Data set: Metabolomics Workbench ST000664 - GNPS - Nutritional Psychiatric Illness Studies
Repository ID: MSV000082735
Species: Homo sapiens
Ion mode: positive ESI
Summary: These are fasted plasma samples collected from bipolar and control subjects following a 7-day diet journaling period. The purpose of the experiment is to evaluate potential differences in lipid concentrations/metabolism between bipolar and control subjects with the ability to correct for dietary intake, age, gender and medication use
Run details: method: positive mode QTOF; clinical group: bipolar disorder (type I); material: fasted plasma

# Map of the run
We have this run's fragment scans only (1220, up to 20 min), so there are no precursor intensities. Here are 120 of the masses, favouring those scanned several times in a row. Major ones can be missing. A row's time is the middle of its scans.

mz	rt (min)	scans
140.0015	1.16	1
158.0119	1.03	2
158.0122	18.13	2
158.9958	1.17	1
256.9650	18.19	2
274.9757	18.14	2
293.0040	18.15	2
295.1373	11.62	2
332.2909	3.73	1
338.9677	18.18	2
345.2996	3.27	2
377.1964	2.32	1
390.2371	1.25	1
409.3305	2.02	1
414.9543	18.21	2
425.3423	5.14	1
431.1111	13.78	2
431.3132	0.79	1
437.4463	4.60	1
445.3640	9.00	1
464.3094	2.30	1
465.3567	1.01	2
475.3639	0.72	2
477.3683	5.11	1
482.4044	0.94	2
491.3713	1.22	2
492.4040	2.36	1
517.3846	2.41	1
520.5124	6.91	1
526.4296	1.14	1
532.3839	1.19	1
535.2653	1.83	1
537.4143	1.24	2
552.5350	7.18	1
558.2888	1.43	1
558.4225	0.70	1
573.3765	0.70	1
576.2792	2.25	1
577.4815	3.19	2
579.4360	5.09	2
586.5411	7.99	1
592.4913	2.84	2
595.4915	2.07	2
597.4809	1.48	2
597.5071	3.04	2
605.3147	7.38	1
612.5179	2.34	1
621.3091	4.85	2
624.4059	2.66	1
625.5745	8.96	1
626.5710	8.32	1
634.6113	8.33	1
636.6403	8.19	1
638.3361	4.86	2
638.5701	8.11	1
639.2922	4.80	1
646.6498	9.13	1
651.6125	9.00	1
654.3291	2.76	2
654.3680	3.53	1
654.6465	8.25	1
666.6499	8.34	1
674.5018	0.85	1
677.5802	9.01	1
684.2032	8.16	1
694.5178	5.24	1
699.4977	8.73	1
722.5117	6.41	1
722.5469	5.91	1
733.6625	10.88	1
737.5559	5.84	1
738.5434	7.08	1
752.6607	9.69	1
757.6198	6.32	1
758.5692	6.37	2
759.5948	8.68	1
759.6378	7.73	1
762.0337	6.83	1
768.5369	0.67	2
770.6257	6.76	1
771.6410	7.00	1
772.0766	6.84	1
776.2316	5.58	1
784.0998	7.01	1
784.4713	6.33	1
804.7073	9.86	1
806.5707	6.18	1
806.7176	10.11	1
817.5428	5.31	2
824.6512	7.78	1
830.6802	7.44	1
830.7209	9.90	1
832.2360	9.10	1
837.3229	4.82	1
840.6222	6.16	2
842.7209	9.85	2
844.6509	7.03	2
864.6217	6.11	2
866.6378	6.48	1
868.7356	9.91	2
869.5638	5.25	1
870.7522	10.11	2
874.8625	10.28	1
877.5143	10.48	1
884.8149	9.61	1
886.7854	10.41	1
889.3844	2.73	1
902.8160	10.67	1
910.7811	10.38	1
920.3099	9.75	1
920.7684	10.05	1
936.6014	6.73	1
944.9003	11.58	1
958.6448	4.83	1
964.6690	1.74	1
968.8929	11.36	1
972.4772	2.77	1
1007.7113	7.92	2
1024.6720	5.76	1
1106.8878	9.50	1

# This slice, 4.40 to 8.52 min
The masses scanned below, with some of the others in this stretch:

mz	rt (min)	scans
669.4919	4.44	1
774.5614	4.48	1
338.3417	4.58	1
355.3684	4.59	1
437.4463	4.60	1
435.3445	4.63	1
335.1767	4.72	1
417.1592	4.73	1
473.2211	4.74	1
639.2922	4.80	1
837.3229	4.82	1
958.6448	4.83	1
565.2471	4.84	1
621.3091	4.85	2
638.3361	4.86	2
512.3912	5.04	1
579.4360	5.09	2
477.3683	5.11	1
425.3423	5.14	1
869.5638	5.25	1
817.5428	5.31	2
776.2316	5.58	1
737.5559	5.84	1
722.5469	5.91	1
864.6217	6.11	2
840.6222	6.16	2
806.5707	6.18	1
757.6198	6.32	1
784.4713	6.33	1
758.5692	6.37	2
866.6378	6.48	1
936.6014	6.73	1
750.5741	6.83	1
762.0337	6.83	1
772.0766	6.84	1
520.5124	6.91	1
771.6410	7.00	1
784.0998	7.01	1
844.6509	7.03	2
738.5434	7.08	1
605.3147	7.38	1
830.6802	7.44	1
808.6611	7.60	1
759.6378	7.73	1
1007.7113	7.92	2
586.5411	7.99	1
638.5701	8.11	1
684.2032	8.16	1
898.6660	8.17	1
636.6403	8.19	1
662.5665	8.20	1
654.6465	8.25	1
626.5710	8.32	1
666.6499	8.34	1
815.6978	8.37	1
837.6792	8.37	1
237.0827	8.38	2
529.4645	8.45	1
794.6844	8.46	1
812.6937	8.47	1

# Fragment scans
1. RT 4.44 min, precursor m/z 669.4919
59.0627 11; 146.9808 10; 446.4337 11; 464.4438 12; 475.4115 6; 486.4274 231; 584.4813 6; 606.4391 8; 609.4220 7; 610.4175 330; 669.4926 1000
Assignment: A weak lead: SM 30:1;O2, C35H71N2O6P, [M+Na]+. (p = 0.53).
Peak formulas, by exact mass:
  486.4274 C30H57NNaO2+
  610.4175 C32H62NNaO6P+ (C3H9N lost)
  669.4926 C35H71N2NaO6P+ precursor

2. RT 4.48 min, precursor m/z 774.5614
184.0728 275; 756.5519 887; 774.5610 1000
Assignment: Probably PC 34:2;O, C42H80NO9P, as [M+H]+. (p = 0.75).
Peak formulas, by exact mass:
  184.0728 C5H15NO4P+
  756.5519 C42H79NO8P+ (H2O lost)
  774.5610 C42H81NO9P+ precursor

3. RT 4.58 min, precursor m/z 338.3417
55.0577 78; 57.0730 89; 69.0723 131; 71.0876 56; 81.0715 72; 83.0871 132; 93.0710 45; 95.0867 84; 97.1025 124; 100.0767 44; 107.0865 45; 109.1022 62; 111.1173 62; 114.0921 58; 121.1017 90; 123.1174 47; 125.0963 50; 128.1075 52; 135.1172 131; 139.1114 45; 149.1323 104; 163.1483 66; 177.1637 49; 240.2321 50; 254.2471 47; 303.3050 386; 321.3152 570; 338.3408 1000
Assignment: A weak lead: FA 22:1 amide, C22H43NO, [M+H]+. (p = 0.51).
Peak formulas, by exact mass:
  93.0710 C7H9+
  100.0767 C5H10NO+
  107.0865 C8H11+
  109.1022 C8H13+
  111.1173 C8H15+
  114.0921 C6H12NO+
  121.1017 C9H13+
  123.1174 C9H15+
  125.0963 C8H13O+
  128.1075 C7H14NO+
  135.1172 C10H15+
  139.1114 C9H15O+
  149.1323 C11H17+
  163.1483 C12H19+
  177.1637 C13H21+
  240.2321 C15H30NO+ (C7H14 lost)
  254.2471 C16H32NO+ (C6H12 lost)
  303.3050 C22H39+ (H2O + NH3 lost)
  321.3152 C22H41O+ (NH3 lost)
  338.3408 C22H44NO+ precursor

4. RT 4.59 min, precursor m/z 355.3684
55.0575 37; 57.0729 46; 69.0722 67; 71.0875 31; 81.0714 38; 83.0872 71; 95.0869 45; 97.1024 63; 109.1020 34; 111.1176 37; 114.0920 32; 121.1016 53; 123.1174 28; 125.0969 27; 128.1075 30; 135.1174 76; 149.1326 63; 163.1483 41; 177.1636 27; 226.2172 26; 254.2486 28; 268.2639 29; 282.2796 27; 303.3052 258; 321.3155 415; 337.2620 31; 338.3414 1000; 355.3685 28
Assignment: Appears at about the same time as scan 3, and together they fit one molecule, C22H43NO, as [M+H]+ there and [M+NH4]+ here. The ion is then C22H47N2O+.
Peak formulas, by exact mass:
  121.1016 C9H13+
  135.1174 C10H15+
  149.1326 C11H17+
  163.1483 C12H19+
  338.3414 C22H44NO+ (NH3 lost)
  355.3685 C22H47N2O+ precursor

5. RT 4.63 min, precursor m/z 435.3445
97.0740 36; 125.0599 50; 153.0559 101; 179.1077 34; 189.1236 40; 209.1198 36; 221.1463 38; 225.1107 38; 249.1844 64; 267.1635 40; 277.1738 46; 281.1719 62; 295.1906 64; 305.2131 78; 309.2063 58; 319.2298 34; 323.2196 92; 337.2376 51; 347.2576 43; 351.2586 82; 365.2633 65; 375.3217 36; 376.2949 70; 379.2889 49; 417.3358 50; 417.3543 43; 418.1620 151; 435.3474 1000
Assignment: Ion formula probably C27H47O4+. A better scan would help confirm this.

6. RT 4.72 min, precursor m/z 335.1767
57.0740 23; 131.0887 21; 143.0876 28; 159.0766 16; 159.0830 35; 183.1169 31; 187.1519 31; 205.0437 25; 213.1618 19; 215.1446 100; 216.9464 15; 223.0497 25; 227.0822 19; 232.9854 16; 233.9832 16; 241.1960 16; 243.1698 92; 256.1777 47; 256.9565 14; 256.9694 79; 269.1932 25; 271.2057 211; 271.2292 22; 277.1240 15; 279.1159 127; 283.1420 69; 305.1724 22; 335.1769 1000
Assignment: Mass differences fit C4H8 to 279.1159. Low-mass fragments fit 159.0766 C6H11N2O3+. Formula: undetermined. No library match.

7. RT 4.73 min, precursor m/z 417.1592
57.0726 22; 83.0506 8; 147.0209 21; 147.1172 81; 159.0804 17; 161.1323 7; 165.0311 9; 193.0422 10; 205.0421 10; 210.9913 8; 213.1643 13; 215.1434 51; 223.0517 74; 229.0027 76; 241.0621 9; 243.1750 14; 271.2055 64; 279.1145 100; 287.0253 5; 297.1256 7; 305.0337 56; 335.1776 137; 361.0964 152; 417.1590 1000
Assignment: Ion C19H31O6P2+, likely [M+H]+ of C19H30O6P2; structure open. (p = 0.87).
Structure candidates for C19H30O6P2 [M+H]+, most likely first:
  CC(C)(C)c1ccc(OP2OCC3(COP(O)OC3)CO2)c(C(C)(C)C)c1 (0.49)
  not listed (0.51)
Peak formulas, by exact mass:
  147.0209 C5H8O3P+
  147.1172 C11H15+
  159.0804 C11H11O+
  161.1323 C12H17+
  210.9913 C5H9O5P2+
  213.1643 C16H21+
  215.1434 C15H19O+
  223.0517 C11H12O3P+
  229.0027 C5H11O6P2+
  243.1750 C17H23O+
  279.1145 C15H20O3P+
  305.0337 C11H15O6P2+
  335.1776 C19H28O3P+ (H3O3P lost)
  361.0964 C15H23O6P2+ (C4H8 lost)
  417.1590 C19H31O6P2+ precursor

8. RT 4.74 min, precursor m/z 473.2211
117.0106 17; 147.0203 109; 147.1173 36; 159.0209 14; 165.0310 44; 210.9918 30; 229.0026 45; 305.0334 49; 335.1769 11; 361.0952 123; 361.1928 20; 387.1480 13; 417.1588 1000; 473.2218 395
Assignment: Mass differences fit C4H8 to 417.1588. Formula candidates: C23H39O6P2+, score 0.28. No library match.

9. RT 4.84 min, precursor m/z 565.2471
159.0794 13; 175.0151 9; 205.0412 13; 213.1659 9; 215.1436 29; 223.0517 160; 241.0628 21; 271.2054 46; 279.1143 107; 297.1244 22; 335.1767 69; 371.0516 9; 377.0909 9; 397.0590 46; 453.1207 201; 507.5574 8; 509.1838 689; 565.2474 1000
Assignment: Ion formula probably C29H43O7P2+. (p = 0.58).
Peak formulas, by exact mass:
  215.1436 C15H19O+
  223.0517 C11H12O3P+
  271.2054 C19H27O+
  397.0590 C17H19O7P2+
  453.1207 C21H27O7P2+
  509.1838 C25H35O7P2+ (C4H8 lost)
  565.2474 C29H43O7P2+ precursor

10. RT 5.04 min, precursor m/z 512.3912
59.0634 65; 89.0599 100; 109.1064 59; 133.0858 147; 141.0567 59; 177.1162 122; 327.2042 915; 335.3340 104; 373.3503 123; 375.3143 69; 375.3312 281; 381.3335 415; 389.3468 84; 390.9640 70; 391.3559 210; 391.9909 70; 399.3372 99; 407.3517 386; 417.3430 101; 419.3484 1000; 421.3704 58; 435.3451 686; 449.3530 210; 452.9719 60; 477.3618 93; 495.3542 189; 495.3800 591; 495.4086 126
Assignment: Ion formula probably C29H54NO6+. (p = 0.69).
Peak formulas, by exact mass:
  177.1162 C11H15NO+•
  327.2042 C17H29NO5+•
  391.3559 C26H47O2+
  407.3517 C26H47O3+
  421.3704 C27H49O3+ (C2H5NO3 lost)
  435.3451 C27H47O4+ (C2H7NO2 lost)
  449.3530 C27H47NO4+•

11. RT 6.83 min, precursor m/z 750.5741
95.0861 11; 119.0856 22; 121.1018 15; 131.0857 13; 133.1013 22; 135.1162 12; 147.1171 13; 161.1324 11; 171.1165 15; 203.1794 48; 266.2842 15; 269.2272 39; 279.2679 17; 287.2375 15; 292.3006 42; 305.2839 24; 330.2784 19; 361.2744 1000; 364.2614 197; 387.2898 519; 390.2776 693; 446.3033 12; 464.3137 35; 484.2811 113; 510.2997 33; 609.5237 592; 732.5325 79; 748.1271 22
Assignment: Formula candidates: C44H81NO6P+, score 0.11. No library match.

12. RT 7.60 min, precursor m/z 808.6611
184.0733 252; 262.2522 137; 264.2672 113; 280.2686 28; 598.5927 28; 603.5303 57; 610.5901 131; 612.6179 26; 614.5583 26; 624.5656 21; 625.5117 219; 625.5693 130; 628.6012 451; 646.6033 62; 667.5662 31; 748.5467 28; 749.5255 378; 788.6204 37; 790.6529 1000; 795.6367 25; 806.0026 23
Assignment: Ion C48H90NO8+, likely [M+H]+ of C48H89NO8; structure open. (p = 0.94).
Peak formulas, by exact mass:
  262.2522 C18H32N+
  790.6529 C48H88NO7+ (H2O lost)

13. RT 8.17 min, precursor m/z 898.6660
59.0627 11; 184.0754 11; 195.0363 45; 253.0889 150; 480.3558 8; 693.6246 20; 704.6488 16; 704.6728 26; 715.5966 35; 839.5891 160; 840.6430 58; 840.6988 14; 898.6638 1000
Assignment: Ion C52H94NNaO7P+, likely [M+Na]+ of C52H94NO7P; structure open. A better scan would help confirm this. (p = 0.70).
Peak formulas, by exact mass:
  184.0754 C12H10NO+
  253.0889 C19H11N+•
  480.3558 C26H52NNaO3P+
  839.5891 C49H85NaO7P+ (C3H9N lost)
  898.6638 C52H94NNaO7P+ precursor

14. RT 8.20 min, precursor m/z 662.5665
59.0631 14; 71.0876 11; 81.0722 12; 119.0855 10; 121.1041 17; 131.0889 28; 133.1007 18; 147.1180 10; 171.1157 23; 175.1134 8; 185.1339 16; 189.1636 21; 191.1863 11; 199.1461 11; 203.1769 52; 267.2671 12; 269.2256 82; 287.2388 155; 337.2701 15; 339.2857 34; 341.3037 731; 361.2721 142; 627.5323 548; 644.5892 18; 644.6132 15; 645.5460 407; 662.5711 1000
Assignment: The fragments point to diacylglycerol: DG 18:0_20:4, C41H72O5, [M+NH4]+.
Peak formulas, by exact mass:
  269.2256 C20H29+
  287.2388 C20H31O+
  341.3037 C21H41O3+
  361.2721 C23H37O3+
  627.5323 C41H71O4+ (H2O + NH3 lost)
  645.5460 C41H73O5+ (NH3 lost)
  662.5711 C41H76NO5+ precursor

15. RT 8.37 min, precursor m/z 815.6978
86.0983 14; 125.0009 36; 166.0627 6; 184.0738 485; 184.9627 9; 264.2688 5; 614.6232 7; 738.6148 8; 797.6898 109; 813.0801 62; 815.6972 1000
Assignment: SM 42:1;O2, C47H95N2O6P, [M+H]+; sphingomyelin by its class-specific fragments.
Peak formulas, by exact mass:
  125.0009 C2H6O4P+
  184.0738 C5H15NO4P+
  797.6898 C47H94N2O5P+ (H2O lost)
  815.6972 C47H96N2O6P+ precursor

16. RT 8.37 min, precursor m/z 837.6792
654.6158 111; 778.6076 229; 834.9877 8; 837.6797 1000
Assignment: Appears at about the same time as scan 15, and the two masses fit one molecule, C47H95N2O6P, as [M+H]+ there and [M+Na]+ here. Probably SM 42:1;O2, C47H95N2O6P, as [M+Na]+. (p = 0.84).
Peak formulas, by exact mass:
  778.6076 C44H86NNaO6P+ (C3H9N lost)
  837.6797 C47H95N2NaO6P+ precursor

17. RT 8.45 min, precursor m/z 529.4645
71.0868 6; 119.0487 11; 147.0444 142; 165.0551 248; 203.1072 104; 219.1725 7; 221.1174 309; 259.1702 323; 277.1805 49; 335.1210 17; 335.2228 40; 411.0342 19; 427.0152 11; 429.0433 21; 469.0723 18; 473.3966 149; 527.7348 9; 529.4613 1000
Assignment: [M+H]+ of C35H60O3; a weak lead is CCCCCCCCCCCCCCCCCCOC(=O)C=Cc1cc(C(C)(C)C)c(O)c(C(C)(C)C)c1 or something close to it. (p = 0.67).
Peak formulas, by exact mass:
  147.0444 C9H7O2+
  165.0551 C9H9O3+
  203.1072 C13H15O2+
  221.1174 C13H17O3+
  259.1702 C17H23O2+
  277.1805 C17H25O3+
  473.3966 C31H53O3+ (C4H8 lost)
  529.4613 C35H61O3+ precursor

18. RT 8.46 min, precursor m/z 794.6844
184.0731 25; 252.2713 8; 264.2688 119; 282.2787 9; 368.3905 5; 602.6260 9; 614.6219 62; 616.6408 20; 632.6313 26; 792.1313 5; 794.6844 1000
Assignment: Ion C48H92NO7+, likely [M+H-H2O]+ of C48H93NO8; structure open. (p = 0.98).
Peak formulas, by exact mass:
  264.2688 C18H34N+
  282.2787 C18H36NO+
  368.3905 C24H50NO+
  602.6260 C41H80NO+
  614.6219 C42H80NO+
  616.6408 C42H82NO+
  632.6313 C42H82NO2+
  794.6844 C48H92NO7+ precursor

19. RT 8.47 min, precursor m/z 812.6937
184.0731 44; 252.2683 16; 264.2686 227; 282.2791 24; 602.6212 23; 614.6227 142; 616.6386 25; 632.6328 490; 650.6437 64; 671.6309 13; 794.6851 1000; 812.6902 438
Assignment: Appears at about the same time as scan 18, and the two masses fit one molecule, C48H93NO8, as [M+H-H2O]+ there and [M+H]+ here. The ion is then C48H94NO8+.
Peak formulas, by exact mass:
  264.2686 C18H34N+
  614.6227 C42H80NO+
  632.6328 C42H82NO2+
  650.6437 C42H84NO3+
  794.6851 C48H92NO7+ (H2O lost)
  812.6902 C48H94NO8+ precursor

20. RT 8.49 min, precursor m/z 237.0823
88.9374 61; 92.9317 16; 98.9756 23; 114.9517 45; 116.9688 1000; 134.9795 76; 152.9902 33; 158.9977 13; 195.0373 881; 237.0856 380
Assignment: Reads as inorganic or metal-containing ion. (p = 0.93)

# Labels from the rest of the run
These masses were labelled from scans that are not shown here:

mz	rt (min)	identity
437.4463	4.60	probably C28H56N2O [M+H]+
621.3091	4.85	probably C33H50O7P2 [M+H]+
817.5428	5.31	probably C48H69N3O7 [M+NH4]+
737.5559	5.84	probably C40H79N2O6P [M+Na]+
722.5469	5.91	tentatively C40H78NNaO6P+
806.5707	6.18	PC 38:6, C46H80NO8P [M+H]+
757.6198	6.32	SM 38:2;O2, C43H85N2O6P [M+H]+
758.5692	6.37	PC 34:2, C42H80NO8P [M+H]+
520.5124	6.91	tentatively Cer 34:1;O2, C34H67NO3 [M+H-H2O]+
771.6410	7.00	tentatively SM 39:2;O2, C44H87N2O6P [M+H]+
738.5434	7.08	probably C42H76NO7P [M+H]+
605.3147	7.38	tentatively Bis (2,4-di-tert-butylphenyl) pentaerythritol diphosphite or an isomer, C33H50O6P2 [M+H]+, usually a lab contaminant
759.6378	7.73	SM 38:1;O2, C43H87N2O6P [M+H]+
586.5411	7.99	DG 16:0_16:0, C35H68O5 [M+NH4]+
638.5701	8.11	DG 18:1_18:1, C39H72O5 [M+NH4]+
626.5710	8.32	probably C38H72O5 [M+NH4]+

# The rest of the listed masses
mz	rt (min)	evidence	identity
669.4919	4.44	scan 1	tentatively SM 30:1;O2, C35H71N2O6P [M+Na]+
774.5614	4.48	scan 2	likely PC 34:2;O, C42H80NO9P [M+H]+
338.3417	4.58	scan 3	tentatively FA 22:1 amide, C22H43NO [M+H]+, usually a lab contaminant
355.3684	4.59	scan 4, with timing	probably [M+NH4]+ of the molecule that gives 338.3417 (tentatively FA 22:1 amide), usually a lab contaminant
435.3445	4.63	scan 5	tentatively C27H47O4+
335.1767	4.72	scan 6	not assigned
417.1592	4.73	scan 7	probably C19H30O6P2 [M+H]+
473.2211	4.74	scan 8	not assigned
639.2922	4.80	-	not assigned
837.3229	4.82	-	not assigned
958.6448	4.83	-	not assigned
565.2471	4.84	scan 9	tentatively C29H43O7P2+
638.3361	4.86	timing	probably [M+NH4]+ of the molecule that gives 621.3091 (C33H50O7P2)
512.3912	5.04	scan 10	tentatively C29H54NO6+
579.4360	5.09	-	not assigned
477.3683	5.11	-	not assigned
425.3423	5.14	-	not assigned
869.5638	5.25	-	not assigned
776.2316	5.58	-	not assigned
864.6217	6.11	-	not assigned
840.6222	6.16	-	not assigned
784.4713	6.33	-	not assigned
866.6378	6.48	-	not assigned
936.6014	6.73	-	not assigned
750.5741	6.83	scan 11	not assigned
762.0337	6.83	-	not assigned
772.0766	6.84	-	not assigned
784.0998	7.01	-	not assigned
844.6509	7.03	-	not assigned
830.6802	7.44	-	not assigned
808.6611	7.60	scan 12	probably C48H89NO8 [M+H]+
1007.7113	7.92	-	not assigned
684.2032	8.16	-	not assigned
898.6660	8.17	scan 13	probably C52H94NO7P [M+Na]+
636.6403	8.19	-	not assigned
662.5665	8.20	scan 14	DG 18:0_20:4, C41H72O5 [M+NH4]+
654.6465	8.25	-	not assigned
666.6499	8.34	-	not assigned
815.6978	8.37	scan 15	SM 42:1;O2, C47H95N2O6P [M+H]+
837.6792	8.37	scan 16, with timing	probably [M+Na]+ of the molecule that gives 815.6978 (SM 42:1;O2)
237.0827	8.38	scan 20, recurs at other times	probably an inorganic or metal-containing ion (perhaps background, or a peak's tail)
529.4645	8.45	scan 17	tentatively CCCCCCCCCCCCCCCCCCOC(=O)C=Cc1cc(C(C)(C)C)c(O)c(C(C)(C)C)c1 or an isomer, C35H60O3 [M+H]+, usually a lab contaminant
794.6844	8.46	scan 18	probably C48H93NO8 [M+H-H2O]+
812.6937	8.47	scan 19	C48H94NO8+

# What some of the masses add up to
- At 4.58 min, 2 masses probably come from one molecule, tentatively FA 22:1 amide (C22H43NO), usually a lab contaminant: 338.3417 [M+H]+ and 355.3684 [M+NH4]+.
- At 4.85 min, 2 masses probably come from one molecule, C33H50O7P2: 621.3091 [M+H]+ and 638.3361 [M+NH4]+.
- At 8.37 min, 2 masses probably come from one molecule, SM 42:1;O2 (C47H95N2O6P): 815.6978 [M+H]+ and 837.6792 [M+Na]+.